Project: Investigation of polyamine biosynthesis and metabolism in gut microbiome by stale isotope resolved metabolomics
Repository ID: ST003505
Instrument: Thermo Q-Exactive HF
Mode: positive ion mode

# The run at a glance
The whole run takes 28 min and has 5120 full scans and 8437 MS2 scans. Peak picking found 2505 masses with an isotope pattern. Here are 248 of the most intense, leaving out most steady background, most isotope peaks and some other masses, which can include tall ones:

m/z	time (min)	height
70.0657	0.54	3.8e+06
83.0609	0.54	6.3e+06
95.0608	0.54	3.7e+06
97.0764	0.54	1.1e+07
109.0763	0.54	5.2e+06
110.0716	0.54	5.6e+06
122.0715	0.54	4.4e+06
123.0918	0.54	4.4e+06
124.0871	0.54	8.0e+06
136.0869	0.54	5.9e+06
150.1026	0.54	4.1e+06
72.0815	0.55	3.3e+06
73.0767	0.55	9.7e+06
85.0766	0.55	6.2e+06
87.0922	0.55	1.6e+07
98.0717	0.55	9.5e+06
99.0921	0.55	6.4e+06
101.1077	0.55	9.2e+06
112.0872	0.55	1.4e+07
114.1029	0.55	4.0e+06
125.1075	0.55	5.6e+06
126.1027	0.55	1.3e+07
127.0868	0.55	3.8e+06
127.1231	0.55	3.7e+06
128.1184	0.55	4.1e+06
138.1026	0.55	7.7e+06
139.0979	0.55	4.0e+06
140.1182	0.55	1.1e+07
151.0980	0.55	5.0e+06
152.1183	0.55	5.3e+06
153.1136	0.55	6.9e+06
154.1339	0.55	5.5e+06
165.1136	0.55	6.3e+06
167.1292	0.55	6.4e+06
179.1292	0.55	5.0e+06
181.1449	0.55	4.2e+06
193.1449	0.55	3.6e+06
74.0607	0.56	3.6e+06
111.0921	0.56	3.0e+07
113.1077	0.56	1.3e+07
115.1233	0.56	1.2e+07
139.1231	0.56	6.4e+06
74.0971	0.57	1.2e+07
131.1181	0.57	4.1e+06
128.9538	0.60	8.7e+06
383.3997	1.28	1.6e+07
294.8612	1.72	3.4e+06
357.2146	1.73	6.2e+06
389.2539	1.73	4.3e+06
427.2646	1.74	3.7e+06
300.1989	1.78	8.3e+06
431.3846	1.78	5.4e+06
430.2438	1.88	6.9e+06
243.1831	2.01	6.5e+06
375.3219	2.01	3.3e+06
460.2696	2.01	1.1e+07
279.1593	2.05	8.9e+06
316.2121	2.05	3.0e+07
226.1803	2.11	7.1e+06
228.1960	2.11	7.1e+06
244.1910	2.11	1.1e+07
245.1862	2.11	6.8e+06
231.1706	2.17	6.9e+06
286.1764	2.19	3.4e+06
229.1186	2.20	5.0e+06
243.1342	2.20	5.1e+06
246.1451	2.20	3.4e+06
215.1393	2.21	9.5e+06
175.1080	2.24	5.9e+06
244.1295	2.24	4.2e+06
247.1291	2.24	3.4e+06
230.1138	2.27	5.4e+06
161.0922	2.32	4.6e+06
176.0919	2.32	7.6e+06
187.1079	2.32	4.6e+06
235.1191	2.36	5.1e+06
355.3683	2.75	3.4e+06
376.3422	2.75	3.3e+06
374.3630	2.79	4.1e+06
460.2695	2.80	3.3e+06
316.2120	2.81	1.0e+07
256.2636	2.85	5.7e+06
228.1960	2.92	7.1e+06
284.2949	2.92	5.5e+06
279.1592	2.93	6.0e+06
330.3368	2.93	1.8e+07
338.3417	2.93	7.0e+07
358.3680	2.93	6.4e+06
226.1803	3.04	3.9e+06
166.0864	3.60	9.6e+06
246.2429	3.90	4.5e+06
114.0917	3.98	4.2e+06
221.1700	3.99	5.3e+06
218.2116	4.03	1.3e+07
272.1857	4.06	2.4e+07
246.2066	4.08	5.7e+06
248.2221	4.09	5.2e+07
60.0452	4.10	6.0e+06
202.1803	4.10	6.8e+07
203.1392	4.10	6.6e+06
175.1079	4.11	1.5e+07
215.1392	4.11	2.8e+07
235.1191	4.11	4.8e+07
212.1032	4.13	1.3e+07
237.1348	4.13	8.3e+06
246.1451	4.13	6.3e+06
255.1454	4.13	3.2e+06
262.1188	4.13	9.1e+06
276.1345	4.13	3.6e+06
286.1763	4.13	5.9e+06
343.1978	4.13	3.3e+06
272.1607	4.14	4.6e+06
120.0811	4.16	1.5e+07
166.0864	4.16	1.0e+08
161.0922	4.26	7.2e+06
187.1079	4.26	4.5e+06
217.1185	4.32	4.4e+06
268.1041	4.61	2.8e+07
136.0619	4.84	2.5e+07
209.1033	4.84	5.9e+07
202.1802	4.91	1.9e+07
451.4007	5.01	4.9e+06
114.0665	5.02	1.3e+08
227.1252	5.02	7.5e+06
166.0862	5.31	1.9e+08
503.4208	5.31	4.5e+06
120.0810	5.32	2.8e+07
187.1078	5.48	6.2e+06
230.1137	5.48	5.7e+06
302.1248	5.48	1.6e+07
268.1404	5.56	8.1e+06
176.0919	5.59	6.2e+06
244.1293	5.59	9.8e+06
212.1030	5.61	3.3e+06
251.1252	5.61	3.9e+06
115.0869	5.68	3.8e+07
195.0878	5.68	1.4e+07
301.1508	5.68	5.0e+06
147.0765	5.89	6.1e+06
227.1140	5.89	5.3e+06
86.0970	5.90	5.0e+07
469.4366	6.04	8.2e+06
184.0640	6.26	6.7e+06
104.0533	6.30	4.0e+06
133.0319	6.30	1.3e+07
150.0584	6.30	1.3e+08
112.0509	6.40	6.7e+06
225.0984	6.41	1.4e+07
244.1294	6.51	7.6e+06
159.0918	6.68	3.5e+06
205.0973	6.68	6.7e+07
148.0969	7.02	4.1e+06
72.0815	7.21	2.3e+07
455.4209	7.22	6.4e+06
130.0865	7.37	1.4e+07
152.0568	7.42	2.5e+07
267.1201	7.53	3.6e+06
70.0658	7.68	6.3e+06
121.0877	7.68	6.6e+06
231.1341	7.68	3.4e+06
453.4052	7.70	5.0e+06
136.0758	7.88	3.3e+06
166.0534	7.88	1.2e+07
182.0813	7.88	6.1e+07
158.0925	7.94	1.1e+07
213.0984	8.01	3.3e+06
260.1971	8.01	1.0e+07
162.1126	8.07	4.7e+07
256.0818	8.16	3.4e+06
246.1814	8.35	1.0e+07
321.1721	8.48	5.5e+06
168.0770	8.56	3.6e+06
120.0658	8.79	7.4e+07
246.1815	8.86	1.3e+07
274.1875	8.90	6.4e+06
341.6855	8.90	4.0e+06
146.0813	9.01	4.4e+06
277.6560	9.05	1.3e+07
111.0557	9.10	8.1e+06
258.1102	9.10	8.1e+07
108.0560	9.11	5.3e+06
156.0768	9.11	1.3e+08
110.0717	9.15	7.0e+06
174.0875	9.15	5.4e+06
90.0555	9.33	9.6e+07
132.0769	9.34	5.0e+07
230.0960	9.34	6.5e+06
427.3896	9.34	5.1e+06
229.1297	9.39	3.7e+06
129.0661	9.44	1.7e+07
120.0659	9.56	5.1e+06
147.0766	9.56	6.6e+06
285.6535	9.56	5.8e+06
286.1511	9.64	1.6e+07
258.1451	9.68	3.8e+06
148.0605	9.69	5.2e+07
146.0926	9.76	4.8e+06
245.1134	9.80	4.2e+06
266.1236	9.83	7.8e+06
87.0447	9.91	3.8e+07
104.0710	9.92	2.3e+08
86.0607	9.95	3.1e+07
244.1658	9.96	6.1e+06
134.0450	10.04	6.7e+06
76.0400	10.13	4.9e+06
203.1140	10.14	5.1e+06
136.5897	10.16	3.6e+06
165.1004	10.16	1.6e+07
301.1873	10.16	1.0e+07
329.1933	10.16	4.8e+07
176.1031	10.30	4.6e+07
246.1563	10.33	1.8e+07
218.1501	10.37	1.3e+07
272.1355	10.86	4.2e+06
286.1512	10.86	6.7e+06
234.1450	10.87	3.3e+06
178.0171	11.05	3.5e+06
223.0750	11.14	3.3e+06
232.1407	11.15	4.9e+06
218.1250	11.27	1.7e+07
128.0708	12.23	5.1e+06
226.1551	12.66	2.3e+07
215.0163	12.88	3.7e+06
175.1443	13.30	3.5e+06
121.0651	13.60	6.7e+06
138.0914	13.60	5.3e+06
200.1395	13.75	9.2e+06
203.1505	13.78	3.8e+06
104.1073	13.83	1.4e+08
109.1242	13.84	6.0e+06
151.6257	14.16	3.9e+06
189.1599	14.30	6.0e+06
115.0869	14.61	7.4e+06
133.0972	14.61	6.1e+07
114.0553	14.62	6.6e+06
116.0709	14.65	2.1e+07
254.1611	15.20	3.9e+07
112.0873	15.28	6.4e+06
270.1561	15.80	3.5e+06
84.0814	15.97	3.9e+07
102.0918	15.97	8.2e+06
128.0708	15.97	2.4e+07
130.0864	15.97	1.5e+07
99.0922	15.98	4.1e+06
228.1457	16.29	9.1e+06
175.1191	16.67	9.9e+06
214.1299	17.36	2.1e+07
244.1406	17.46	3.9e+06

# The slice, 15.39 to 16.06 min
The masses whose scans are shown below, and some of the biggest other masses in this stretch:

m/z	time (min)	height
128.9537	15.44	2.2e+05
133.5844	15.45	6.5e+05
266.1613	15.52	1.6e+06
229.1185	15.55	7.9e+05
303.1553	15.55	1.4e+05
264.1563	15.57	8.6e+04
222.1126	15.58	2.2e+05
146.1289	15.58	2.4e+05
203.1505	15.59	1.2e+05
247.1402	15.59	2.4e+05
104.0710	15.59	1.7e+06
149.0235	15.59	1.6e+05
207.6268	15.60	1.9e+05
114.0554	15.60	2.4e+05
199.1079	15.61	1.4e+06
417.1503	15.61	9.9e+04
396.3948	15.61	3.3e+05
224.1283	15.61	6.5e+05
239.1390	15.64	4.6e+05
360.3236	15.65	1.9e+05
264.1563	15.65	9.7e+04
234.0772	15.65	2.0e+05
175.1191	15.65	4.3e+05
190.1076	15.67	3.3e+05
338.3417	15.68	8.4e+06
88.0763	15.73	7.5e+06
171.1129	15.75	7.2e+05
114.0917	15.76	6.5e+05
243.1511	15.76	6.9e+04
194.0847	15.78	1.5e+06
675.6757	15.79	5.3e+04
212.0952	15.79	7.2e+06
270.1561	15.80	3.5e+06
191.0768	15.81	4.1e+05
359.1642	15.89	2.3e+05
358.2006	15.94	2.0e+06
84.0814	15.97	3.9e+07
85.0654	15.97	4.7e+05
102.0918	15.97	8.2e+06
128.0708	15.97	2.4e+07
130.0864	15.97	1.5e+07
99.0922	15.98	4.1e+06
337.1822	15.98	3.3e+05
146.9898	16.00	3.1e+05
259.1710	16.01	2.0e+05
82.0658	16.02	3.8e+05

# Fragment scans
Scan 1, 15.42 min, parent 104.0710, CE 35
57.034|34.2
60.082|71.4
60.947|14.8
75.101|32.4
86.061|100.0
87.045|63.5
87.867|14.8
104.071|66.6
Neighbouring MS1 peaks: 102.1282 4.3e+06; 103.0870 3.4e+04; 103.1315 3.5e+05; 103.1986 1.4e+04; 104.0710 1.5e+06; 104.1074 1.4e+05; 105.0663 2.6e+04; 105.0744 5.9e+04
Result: Likely 3-aminoisobutanoic acid, CC(CN)C(=O)O or a close isomer (C4H9NO2, [M+H]+). (p = 0.75). Class: Carboxylic acids and derivatives.
Chance of each structure for C4H9NO2 [M+H]+:
  43% 3-aminoisobutanoic acid, CC(CN)C(=O)O
  57% something else
Peak formulas, by exact mass:
  57.034: C3H5O+
  60.082: C3H10N+
  86.061: C4H8NO+
  87.045: C4H7O2+
  104.071: precursor

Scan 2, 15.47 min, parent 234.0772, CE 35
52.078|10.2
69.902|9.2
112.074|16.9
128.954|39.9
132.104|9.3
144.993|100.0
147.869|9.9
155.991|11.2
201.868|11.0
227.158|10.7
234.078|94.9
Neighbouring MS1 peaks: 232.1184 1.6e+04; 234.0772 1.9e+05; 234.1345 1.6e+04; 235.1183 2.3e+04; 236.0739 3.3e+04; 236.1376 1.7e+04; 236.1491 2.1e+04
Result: Best ion formula, uncertain: C7H17NNaO4S+. (p = 0.68). Class: Organic sulfonic acids and derivatives.
Chance of each structure for C7H17NO4S [M+Na]+:
  49% C[N+](C)(CCO)CCCS(=O)(=O)[O-]
  51% something else
Peak formulas, by exact mass:
  112.074: C4H11NNaO+
  144.993: C3H6NaO3S+
  234.078: precursor

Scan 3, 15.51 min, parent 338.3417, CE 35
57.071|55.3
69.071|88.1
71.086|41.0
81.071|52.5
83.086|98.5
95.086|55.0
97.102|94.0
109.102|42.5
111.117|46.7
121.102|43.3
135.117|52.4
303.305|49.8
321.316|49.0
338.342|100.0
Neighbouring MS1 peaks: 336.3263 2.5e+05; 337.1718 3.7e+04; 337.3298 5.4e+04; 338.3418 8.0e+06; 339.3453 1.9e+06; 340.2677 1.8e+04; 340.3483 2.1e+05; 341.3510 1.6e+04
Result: Ion formula C22H44NO+; adduct and structure open. (p = 1.00). Class: Fatty Acyls.
Peak formulas, by exact mass:
  57.071: C4H9+
  69.071: C5H9+
  71.086: C5H11+
  81.071: C6H9+
  83.086: C6H11+
  95.086: C7H11+
  97.102: C7H13+
  109.102: C8H13+
  111.117: C8H15+
  121.102: C9H13+
  135.117: C10H15+
  303.305: C22H39+
  321.316: C22H41O+
  338.342: precursor

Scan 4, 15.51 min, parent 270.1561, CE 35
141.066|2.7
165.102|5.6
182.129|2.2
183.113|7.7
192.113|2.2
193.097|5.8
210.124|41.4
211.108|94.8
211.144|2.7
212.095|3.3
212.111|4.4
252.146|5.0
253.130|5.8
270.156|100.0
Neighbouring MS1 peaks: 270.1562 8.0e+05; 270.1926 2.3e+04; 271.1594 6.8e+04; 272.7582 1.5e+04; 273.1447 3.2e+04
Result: Likely formula C11H19N5O3 ([M+H]+, ion C11H20N5O3+). (p = 0.98). Class: Carboxylic acids and derivatives.
Peak formulas, by exact mass:
  165.102: C9H13N2O+
  183.113: C9H15N2O2+
  193.097: C10H13N2O2+
  210.124: C10H16N3O2+
  211.108: C10H15N2O3+
  252.146: C11H18N5O2+
  253.130: C11H17N4O3+
  270.156: precursor

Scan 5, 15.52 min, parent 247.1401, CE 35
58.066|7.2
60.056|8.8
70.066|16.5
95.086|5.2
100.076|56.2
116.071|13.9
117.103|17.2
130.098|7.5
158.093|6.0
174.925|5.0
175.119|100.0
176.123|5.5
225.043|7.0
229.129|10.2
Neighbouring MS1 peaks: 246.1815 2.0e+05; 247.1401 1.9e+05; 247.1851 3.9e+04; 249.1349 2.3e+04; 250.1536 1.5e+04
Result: Likely formula C9H18N4O4 ([M+H]+, ion C9H19N4O4+). (p = 0.82). Class: Carboxylic acids and derivatives.
Peak formulas, by exact mass:
  58.066: C3H8N+
  70.066: C4H8N+
  95.086: C7H11+
  100.076: C5H10NO+
  116.071: C5H10NO2+
  117.103: C5H13N2O+
  130.098: C5H12N3O+
  158.093: C6H12N3O2+
  175.119: C6H15N4O2+

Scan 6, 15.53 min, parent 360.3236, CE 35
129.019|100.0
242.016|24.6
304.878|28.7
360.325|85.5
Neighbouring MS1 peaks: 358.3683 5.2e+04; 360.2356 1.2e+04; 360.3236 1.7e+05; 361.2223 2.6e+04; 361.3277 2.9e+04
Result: Ion formula C22H43NNaO+; adduct and structure open. Another ion of the same compound would help confirm this.

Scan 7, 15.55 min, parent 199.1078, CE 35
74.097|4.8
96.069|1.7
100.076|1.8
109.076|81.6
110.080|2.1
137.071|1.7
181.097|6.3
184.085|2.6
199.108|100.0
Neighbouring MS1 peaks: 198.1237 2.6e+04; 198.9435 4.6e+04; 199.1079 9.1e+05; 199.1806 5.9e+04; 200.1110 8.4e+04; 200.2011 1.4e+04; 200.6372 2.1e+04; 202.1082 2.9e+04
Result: Ion formula C9H15N2O3+; adduct and structure open. (p = 0.99).
Peak formulas, by exact mass:
  74.097: C4H12N+
  109.076: C6H9N2+
  181.097: C9H13N2O2+
  199.108: precursor

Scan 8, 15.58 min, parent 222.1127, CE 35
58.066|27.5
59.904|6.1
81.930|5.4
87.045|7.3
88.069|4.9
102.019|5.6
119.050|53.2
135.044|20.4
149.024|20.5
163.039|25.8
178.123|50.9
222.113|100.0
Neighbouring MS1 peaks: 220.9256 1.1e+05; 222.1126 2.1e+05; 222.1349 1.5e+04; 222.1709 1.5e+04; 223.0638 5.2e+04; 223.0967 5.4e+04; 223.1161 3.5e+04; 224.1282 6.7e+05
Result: Ion formula C12H16NO3+; adduct and structure open. (p = 1.00).
Chance of each structure for C12H16NO3 [M]+:
  9% C[N+](C)(C)CC(=O)c1ccc(C(=O)O)cc1 (in silico)
  7% C[N+](C)(C)C(C(=O)O)C(=O)c1ccccc1 (in silico)
  84% something else
Peak formulas, by exact mass:
  58.066: C3H8N+
  87.045: C4H7O2+
  102.019: C3H4NO3+
  119.050: C8H7O+
  135.044: C8H7O2+
  149.024: C8H5O3+
  163.039: C9H7O3+
  178.123: C11H16NO+
  222.113: precursor

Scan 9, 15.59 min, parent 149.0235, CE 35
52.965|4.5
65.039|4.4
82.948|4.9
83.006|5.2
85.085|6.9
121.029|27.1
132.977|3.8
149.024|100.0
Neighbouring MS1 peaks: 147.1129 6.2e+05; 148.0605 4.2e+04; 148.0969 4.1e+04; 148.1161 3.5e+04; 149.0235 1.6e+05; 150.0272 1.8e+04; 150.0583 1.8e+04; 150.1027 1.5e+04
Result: Ion formula C8H5O3+; adduct and structure open. (p = 0.91).
Peak formulas, by exact mass:
  65.039: C5H5+
  121.029: C7H5O2+
  149.024: precursor

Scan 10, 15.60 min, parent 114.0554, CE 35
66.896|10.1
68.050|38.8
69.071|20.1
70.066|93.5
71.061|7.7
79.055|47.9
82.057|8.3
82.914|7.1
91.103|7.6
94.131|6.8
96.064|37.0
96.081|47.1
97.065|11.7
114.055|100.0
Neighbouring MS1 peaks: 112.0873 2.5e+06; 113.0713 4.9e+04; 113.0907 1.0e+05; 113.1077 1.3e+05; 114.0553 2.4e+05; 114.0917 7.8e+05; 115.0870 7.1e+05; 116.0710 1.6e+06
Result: Best ion formula, uncertain: C5H8NO2+. Another ion of the same compound would help confirm this. The spectrum may be mixed.

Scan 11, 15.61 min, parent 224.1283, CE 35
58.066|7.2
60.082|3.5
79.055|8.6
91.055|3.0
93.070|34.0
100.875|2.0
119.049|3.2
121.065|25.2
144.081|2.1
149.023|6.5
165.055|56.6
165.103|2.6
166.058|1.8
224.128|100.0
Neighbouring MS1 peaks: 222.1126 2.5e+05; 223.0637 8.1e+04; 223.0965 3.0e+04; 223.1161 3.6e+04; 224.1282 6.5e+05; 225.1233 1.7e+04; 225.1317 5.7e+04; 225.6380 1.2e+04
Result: Ion formula C12H18NO3+; adduct and structure open. (p = 1.00).
Peak formulas, by exact mass:
  58.066: C3H8N+
  60.082: C3H10N+
  79.055: C6H7+
  91.055: C7H7+
  93.070: C7H9+
  119.049: C8H7O+
  121.065: C8H9O+
  165.055: C9H9O3+
  224.128: precursor

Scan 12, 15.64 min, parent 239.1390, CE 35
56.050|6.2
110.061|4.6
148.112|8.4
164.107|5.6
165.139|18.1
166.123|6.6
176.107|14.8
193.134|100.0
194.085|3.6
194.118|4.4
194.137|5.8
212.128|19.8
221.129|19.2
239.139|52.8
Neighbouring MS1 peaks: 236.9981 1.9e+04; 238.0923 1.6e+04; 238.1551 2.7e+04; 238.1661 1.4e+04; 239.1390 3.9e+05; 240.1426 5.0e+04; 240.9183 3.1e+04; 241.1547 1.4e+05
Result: Ion formula C12H19N2O3+; adduct and structure open. (p = 0.98). Class: Carboxylic acids and derivatives.
Peak formulas, by exact mass:
  56.050: C3H6N+
  110.061: C6H8NO+
  148.112: C10H14N+
  164.107: C10H14NO+
  165.139: C10H17N2+
  166.123: C10H16NO+
  176.107: C11H14NO+
  193.134: C11H17N2O+
  194.118: C11H16NO2+
  212.128: C11H18NO3+
  221.129: C12H17N2O2+
  239.139: precursor

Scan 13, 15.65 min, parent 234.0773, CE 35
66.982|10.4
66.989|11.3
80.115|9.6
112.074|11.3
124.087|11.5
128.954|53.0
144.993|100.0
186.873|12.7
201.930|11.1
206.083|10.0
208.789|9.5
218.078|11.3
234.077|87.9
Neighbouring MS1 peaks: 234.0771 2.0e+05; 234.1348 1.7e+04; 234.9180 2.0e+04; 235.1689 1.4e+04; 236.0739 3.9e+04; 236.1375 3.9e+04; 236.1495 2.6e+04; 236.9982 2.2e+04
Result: Ion formula C7H17NNaO4S+; adduct and structure open. Another ion of the same compound would help confirm this. (p = 0.98).
Peak formulas, by exact mass:
  112.074: C4H11NNaO+
  144.993: C3H6NaO3S+
  234.077: precursor

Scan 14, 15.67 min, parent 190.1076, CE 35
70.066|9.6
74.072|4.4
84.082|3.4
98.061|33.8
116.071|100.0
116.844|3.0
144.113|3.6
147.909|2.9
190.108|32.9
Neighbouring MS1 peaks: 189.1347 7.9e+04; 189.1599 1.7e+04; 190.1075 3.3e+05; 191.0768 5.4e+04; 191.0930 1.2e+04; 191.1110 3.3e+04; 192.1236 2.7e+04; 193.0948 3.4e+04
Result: Ion formula C8H16NO4+; adduct and structure open. (p = 1.00). Class: Carboxylic acids and derivatives.
Peak formulas, by exact mass:
  70.066: C4H8N+
  98.061: C5H8NO+
  116.071: C5H10NO2+
  190.108: precursor

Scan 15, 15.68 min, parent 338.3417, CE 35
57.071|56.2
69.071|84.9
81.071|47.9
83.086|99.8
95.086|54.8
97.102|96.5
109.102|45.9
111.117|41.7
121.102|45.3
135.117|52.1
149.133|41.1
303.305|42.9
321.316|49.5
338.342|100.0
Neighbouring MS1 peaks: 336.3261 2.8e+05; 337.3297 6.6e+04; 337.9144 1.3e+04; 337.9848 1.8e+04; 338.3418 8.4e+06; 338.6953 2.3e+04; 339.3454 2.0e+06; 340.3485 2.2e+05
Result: Ion formula C22H44NO+; adduct and structure open. (p = 1.00). Class: Fatty Acyls.
Peak formulas, by exact mass:
  57.071: C4H9+
  69.071: C5H9+
  81.071: C6H9+
  83.086: C6H11+
  95.086: C7H11+
  97.102: C7H13+
  109.102: C8H13+
  111.117: C8H15+
  121.102: C9H13+
  135.117: C10H15+
  149.133: C11H17+
  303.305: C22H39+
  321.316: C22H41O+
  338.342: precursor

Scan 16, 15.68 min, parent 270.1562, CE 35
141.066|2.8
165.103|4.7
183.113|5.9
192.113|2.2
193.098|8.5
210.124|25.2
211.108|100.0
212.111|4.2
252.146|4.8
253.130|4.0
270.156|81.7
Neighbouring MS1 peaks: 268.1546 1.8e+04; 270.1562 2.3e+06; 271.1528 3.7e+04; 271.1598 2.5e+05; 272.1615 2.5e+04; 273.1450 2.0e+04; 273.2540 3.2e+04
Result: Likely formula C11H19N5O3 ([M+H]+, ion C11H20N5O3+). (p = 0.99). Class: Carboxylic acids and derivatives.
Peak formulas, by exact mass:
  165.103: C9H13N2O+
  183.113: C9H15N2O2+
  193.098: C10H13N2O2+
  210.124: C10H16N3O2+
  211.108: C10H15N2O3+
  252.146: C11H18N5O2+
  253.130: C11H17N4O3+
  270.156: precursor

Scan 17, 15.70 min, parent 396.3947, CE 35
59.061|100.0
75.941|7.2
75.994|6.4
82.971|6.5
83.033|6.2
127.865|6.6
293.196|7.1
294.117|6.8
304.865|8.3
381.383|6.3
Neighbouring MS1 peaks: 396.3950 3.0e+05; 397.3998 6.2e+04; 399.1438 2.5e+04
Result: Best ion formula, uncertain: C24H50N3O+. Another ion of the same compound would help confirm this. (p = 0.80).
Peak formulas, by exact mass:
  59.061: C2H7N2+

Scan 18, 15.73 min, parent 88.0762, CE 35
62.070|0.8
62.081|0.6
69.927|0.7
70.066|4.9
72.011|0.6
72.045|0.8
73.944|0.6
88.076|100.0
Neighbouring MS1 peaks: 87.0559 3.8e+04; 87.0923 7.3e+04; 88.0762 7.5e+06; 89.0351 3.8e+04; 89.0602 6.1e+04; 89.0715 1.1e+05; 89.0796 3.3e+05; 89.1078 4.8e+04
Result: Losses from the precursor: H2O to 70.066. Low-mass fragments fit 72.045 C3H6NO+, 70.066 C4H8N+. No formula scored well. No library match.

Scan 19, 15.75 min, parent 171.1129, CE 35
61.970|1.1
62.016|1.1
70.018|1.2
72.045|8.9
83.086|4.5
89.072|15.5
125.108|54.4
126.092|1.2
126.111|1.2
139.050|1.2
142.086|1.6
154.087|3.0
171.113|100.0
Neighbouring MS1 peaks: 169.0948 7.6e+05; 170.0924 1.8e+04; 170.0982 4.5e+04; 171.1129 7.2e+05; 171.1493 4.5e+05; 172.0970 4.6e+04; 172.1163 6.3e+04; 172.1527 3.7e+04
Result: Likely formula C8H14N2O2 ([M+H]+, ion C8H15N2O2+). (p = 0.84). Class: Carboxylic acids and derivatives.
Peak formulas, by exact mass:
  72.045: C3H6NO+
  83.086: C6H11+
  89.072: C3H9N2O+
  125.108: C7H13N2+
  154.087: C8H12NO2+
  171.113: precursor

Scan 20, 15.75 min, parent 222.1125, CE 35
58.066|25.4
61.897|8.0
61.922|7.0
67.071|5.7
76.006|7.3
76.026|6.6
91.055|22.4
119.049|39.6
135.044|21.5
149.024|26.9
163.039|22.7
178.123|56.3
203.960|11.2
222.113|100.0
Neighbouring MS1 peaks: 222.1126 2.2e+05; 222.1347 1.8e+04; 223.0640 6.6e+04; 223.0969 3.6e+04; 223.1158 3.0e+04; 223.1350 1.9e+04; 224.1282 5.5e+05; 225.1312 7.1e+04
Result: Ion formula C12H16NO3+; adduct and structure open. (p = 1.00).
Chance of each structure for C12H16NO3 [M]+:
  9% C[N+](C)(C)CC(=O)c1ccc(C(=O)O)cc1 (in silico)
  7% C[N+](C)(C)C(C(=O)O)C(=O)c1ccccc1 (in silico)
  84% something else
Peak formulas, by exact mass:
  58.066: C3H8N+
  91.055: C7H7+
  119.049: C8H7O+
  135.044: C8H7O2+
  149.024: C8H5O3+
  163.039: C9H7O3+
  178.123: C11H16NO+
  222.113: precursor

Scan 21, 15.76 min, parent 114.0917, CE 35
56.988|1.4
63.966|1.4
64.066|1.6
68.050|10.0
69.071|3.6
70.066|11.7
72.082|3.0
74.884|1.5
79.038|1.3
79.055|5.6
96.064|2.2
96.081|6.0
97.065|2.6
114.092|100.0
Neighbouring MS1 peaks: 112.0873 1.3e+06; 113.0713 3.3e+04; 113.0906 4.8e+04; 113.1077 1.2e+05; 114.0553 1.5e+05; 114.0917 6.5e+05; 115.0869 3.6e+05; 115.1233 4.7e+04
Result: Likely formula C6H11NO ([M+H]+, ion C6H12NO+). (p = 0.80).
Chance of each structure for C6H13NO2 [M+H-H2O]+:
  8% Aminocaproic acid, NCCCCCC(=O)O
  3% Leucine, CC(C)CC(N)C(=O)O
  89% something else
Peak formulas, by exact mass:
  68.050: C4H6N+
  69.071: C5H9+
  70.066: C4H8N+
  72.082: C4H10N+
  79.055: C6H7+
  96.081: C6H10N+
  97.065: C6H9O+
  114.092: precursor

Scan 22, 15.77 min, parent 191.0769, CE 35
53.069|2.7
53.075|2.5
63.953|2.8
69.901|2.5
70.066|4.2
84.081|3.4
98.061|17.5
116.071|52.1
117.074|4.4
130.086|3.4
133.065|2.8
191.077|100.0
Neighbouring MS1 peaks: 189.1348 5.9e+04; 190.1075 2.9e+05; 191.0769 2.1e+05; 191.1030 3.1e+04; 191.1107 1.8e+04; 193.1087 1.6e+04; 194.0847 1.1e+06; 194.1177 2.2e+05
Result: No formula scored well. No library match.

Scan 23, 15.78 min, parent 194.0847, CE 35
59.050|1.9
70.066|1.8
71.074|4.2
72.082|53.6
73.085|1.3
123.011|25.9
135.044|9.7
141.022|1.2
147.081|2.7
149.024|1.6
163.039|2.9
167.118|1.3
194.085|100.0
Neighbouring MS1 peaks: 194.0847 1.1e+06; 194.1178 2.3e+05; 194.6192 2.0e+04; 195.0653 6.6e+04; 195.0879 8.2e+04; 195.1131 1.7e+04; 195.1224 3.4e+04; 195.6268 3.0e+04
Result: Tentatively 3-[2-hydroxypropyl(methyl)amino]propane-1-sulfonic acid, CC(O)CN(C)CCCS(=O)(=O)O or a related isomer (C7H17NO4S, [M+H-H2O]+). (p = 0.50).
Chance of each structure for C7H17NO4S [M+H-H2O]+:
  27% 3-[2-hydroxypropyl(methyl)amino]propane-1-sulfonic acid, CC(O)CN(C)CCCS(=O)(=O)O
  3% C[N+](C)(CCO)CCCS(=O)(=O)[O-]
  70% something else
Peak formulas, by exact mass:
  72.082: C4H10N+
  123.011: C3H7O3S+
  194.085: precursor

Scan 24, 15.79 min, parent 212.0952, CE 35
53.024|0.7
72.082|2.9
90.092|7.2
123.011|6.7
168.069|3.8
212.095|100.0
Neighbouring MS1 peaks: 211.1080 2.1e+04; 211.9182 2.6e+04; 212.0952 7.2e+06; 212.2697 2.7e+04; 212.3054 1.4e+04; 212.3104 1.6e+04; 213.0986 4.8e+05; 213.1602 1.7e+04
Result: Ion formula C7H18NO4S+; adduct and structure open. (p = 1.00). Class: Organic sulfonic acids and derivatives.
Peak formulas, by exact mass:
  72.082: C4H10N+
  90.092: C4H12NO+
  123.011: C3H7O3S+
  168.069: C5H14NO3S+
  212.095: precursor

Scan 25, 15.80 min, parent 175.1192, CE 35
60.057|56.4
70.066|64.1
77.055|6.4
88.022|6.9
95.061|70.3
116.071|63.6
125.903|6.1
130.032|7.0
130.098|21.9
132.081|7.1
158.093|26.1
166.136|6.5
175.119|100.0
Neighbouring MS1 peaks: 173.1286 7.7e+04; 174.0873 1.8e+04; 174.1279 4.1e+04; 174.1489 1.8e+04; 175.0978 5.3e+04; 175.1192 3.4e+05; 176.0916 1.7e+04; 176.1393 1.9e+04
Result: Tentatively Arginine, NC(N)=NCCCC(N)C(=O)O (C6H14N4O2, [M+H]+). (p = 0.67). Class: Carboxylic acids and derivatives.
Chance of each structure for C6H14N4O2 [M+H]+:
  67% Arginine, NC(N)=NCCCC(N)C(=O)O
  33% something else
Peak formulas, by exact mass:
  70.066: C4H8N+
  95.061: C5H7N2+
  116.071: C5H10NO2+
  130.098: C5H12N3O+
  158.093: C6H12N3O2+
  175.119: precursor

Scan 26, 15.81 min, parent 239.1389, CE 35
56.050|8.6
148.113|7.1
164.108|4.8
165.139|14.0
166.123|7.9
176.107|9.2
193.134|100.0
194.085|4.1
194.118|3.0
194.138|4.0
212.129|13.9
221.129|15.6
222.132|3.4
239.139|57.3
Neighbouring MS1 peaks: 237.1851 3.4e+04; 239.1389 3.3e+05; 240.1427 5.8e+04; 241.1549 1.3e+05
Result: Ion formula C12H19N2O3+; adduct and structure open. (p = 0.98). Class: Carboxylic acids and derivatives.
Chance of each structure for C12H18N2O3 [M+H]+:
  4% O=C(O)C1C2CNCC(C2)C2CCCC(=O)N21
  4% 2-amino-6-(2-formyl-5-methylpyrrol-1-yl)hexanoic acid, Cc1ccc(C=O)n1CCCCC(N)C(=O)O (in silico)
  3% O=C(O)C1CC2(CN1)CC1(CCCC1)NC2=O
  89% something else
Peak formulas, by exact mass:
  56.050: C3H6N+
  148.113: C10H14N+
  164.108: C10H14NO+
  165.139: C10H17N2+
  166.123: C10H16NO+
  176.107: C11H14NO+
  193.134: C11H17N2O+
  212.129: C11H18NO3+
  221.129: C12H17N2O2+
  239.139: precursor

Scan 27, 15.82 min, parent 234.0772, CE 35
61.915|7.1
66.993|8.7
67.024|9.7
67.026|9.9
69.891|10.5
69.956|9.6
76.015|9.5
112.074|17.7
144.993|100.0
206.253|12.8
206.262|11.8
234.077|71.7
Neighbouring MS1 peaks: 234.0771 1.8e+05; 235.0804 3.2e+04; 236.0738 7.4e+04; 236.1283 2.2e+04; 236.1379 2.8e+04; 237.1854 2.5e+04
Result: Ion formula C7H17NNaO4S+; adduct and structure open. Another ion of the same compound would help confirm this. (p = 0.98).
Peak formulas, by exact mass:
  112.074: C4H11NNaO+
  144.993: C3H6NaO3S+
  234.077: precursor

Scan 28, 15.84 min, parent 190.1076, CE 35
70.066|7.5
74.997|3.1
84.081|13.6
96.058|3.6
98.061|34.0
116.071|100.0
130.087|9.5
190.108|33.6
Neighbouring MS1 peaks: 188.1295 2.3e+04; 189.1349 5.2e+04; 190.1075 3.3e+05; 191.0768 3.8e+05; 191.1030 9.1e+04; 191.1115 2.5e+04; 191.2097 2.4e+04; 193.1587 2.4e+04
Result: Ion formula C8H16NO4+; adduct and structure open. (p = 1.00). Class: Carboxylic acids and derivatives.
Peak formulas, by exact mass:
  70.066: C4H8N+
  84.081: C5H10N+
  98.061: C5H8NO+
  116.071: C5H10NO2+
  130.087: C6H12NO2+
  190.108: precursor

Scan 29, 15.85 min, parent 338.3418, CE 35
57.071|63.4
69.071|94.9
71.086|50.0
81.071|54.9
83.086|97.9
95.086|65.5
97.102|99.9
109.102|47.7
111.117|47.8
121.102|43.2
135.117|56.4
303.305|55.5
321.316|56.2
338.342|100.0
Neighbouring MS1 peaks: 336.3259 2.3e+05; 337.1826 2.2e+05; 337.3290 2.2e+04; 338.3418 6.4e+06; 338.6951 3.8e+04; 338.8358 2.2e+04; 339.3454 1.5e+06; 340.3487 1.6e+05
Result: Ion formula C22H44NO+; adduct and structure open. (p = 1.00). Class: Fatty Acyls.
Peak formulas, by exact mass:
  57.071: C4H9+
  69.071: C5H9+
  71.086: C5H11+
  81.071: C6H9+
  83.086: C6H11+
  95.086: C7H11+
  97.102: C7H13+
  109.102: C8H13+
  111.117: C8H15+
  121.102: C9H13+
  135.117: C10H15+
  303.305: C22H39+
  321.316: C22H41O+
  338.342: precursor

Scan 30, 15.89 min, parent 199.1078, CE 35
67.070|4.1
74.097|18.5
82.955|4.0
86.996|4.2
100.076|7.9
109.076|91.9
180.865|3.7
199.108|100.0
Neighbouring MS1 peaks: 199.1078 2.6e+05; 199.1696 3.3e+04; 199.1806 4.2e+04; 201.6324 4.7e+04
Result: Ion formula C9H15N2O3+; adduct and structure open. (p = 0.99).
Peak formulas, by exact mass:
  74.097: C4H12N+
  100.076: C5H10NO+
  109.076: C6H9N2+
  199.108: precursor

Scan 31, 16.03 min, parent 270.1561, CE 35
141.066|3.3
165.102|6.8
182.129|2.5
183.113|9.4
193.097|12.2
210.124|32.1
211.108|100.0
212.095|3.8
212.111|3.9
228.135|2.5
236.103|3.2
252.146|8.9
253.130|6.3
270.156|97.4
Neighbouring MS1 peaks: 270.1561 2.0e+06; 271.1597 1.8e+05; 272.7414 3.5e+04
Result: Likely formula C11H19N5O3 ([M+H]+, ion C11H20N5O3+). (p = 0.98). Class: Carboxylic acids and derivatives.
Peak formulas, by exact mass:
  165.102: C9H13N2O+
  183.113: C9H15N2O2+
  193.097: C10H13N2O2+
  210.124: C10H16N3O2+
  211.108: C10H15N2O3+
  252.146: C11H18N5O2+
  253.130: C11H17N4O3+
  270.156: precursor

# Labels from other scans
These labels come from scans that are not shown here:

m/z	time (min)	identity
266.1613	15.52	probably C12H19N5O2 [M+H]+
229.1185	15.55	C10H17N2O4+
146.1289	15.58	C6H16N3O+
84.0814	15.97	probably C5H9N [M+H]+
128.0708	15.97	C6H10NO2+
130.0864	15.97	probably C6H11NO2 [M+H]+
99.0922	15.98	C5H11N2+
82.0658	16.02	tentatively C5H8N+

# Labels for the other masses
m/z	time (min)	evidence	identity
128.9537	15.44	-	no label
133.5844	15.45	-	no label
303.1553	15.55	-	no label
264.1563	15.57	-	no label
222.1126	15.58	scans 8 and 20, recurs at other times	C12H16NO3+ (perhaps background, or a peak's tail)
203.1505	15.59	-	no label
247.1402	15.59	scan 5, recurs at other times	probably C9H18N4O4 [M+H]+ (perhaps background, or a peak's tail)
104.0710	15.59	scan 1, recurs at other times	likely 3-aminoisobutanoic acid or an isomer, C4H9NO2 [M+H]+ (perhaps background, or a peak's tail)
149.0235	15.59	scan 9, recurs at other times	C8H5O3+ (perhaps background, or a peak's tail)
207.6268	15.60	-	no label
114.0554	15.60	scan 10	tentatively C5H8NO2+ (the spectrum may be mixed)
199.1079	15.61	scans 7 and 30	C9H15N2O3+
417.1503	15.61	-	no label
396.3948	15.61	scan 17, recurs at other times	tentatively C24H50N3O+ (perhaps background, or a peak's tail)
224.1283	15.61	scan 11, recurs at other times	C12H18NO3+ (perhaps background, or a peak's tail)
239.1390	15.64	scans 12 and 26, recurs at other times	C12H19N2O3+ (perhaps background, or a peak's tail)
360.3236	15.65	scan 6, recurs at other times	probably C22H43NNaO+ (perhaps background, or a peak's tail)
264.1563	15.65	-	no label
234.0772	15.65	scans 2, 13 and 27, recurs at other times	tentatively C7H17NNaO4S+ (perhaps background, or a peak's tail)
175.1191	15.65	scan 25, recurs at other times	tentatively Arginine, C6H14N4O2 [M+H]+ (perhaps background, or a peak's tail)
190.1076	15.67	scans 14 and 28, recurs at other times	C8H16NO4+ (perhaps background, or a peak's tail)
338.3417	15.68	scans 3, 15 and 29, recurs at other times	C22H44NO+ (perhaps background, or a peak's tail)
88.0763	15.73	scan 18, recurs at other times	no label (perhaps background, or a peak's tail)
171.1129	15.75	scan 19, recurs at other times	probably C8H14N2O2 [M+H]+ (perhaps background, or a peak's tail)
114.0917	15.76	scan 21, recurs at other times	probably C6H11NO [M+H]+ (perhaps background, or a peak's tail)
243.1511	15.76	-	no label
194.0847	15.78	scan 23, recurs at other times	tentatively 3-[2-hydroxypropyl(methyl)amino]propane-1-sulfonic acid or an isomer, C7H17NO4S [M+H-H2O]+, usually a lab contaminant (perhaps background, or a peak's tail)
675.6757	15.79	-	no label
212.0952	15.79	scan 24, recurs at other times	C7H18NO4S+ (perhaps background, or a peak's tail)
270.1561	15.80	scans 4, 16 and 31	probably C11H19N5O3 [M+H]+
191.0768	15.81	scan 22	no label
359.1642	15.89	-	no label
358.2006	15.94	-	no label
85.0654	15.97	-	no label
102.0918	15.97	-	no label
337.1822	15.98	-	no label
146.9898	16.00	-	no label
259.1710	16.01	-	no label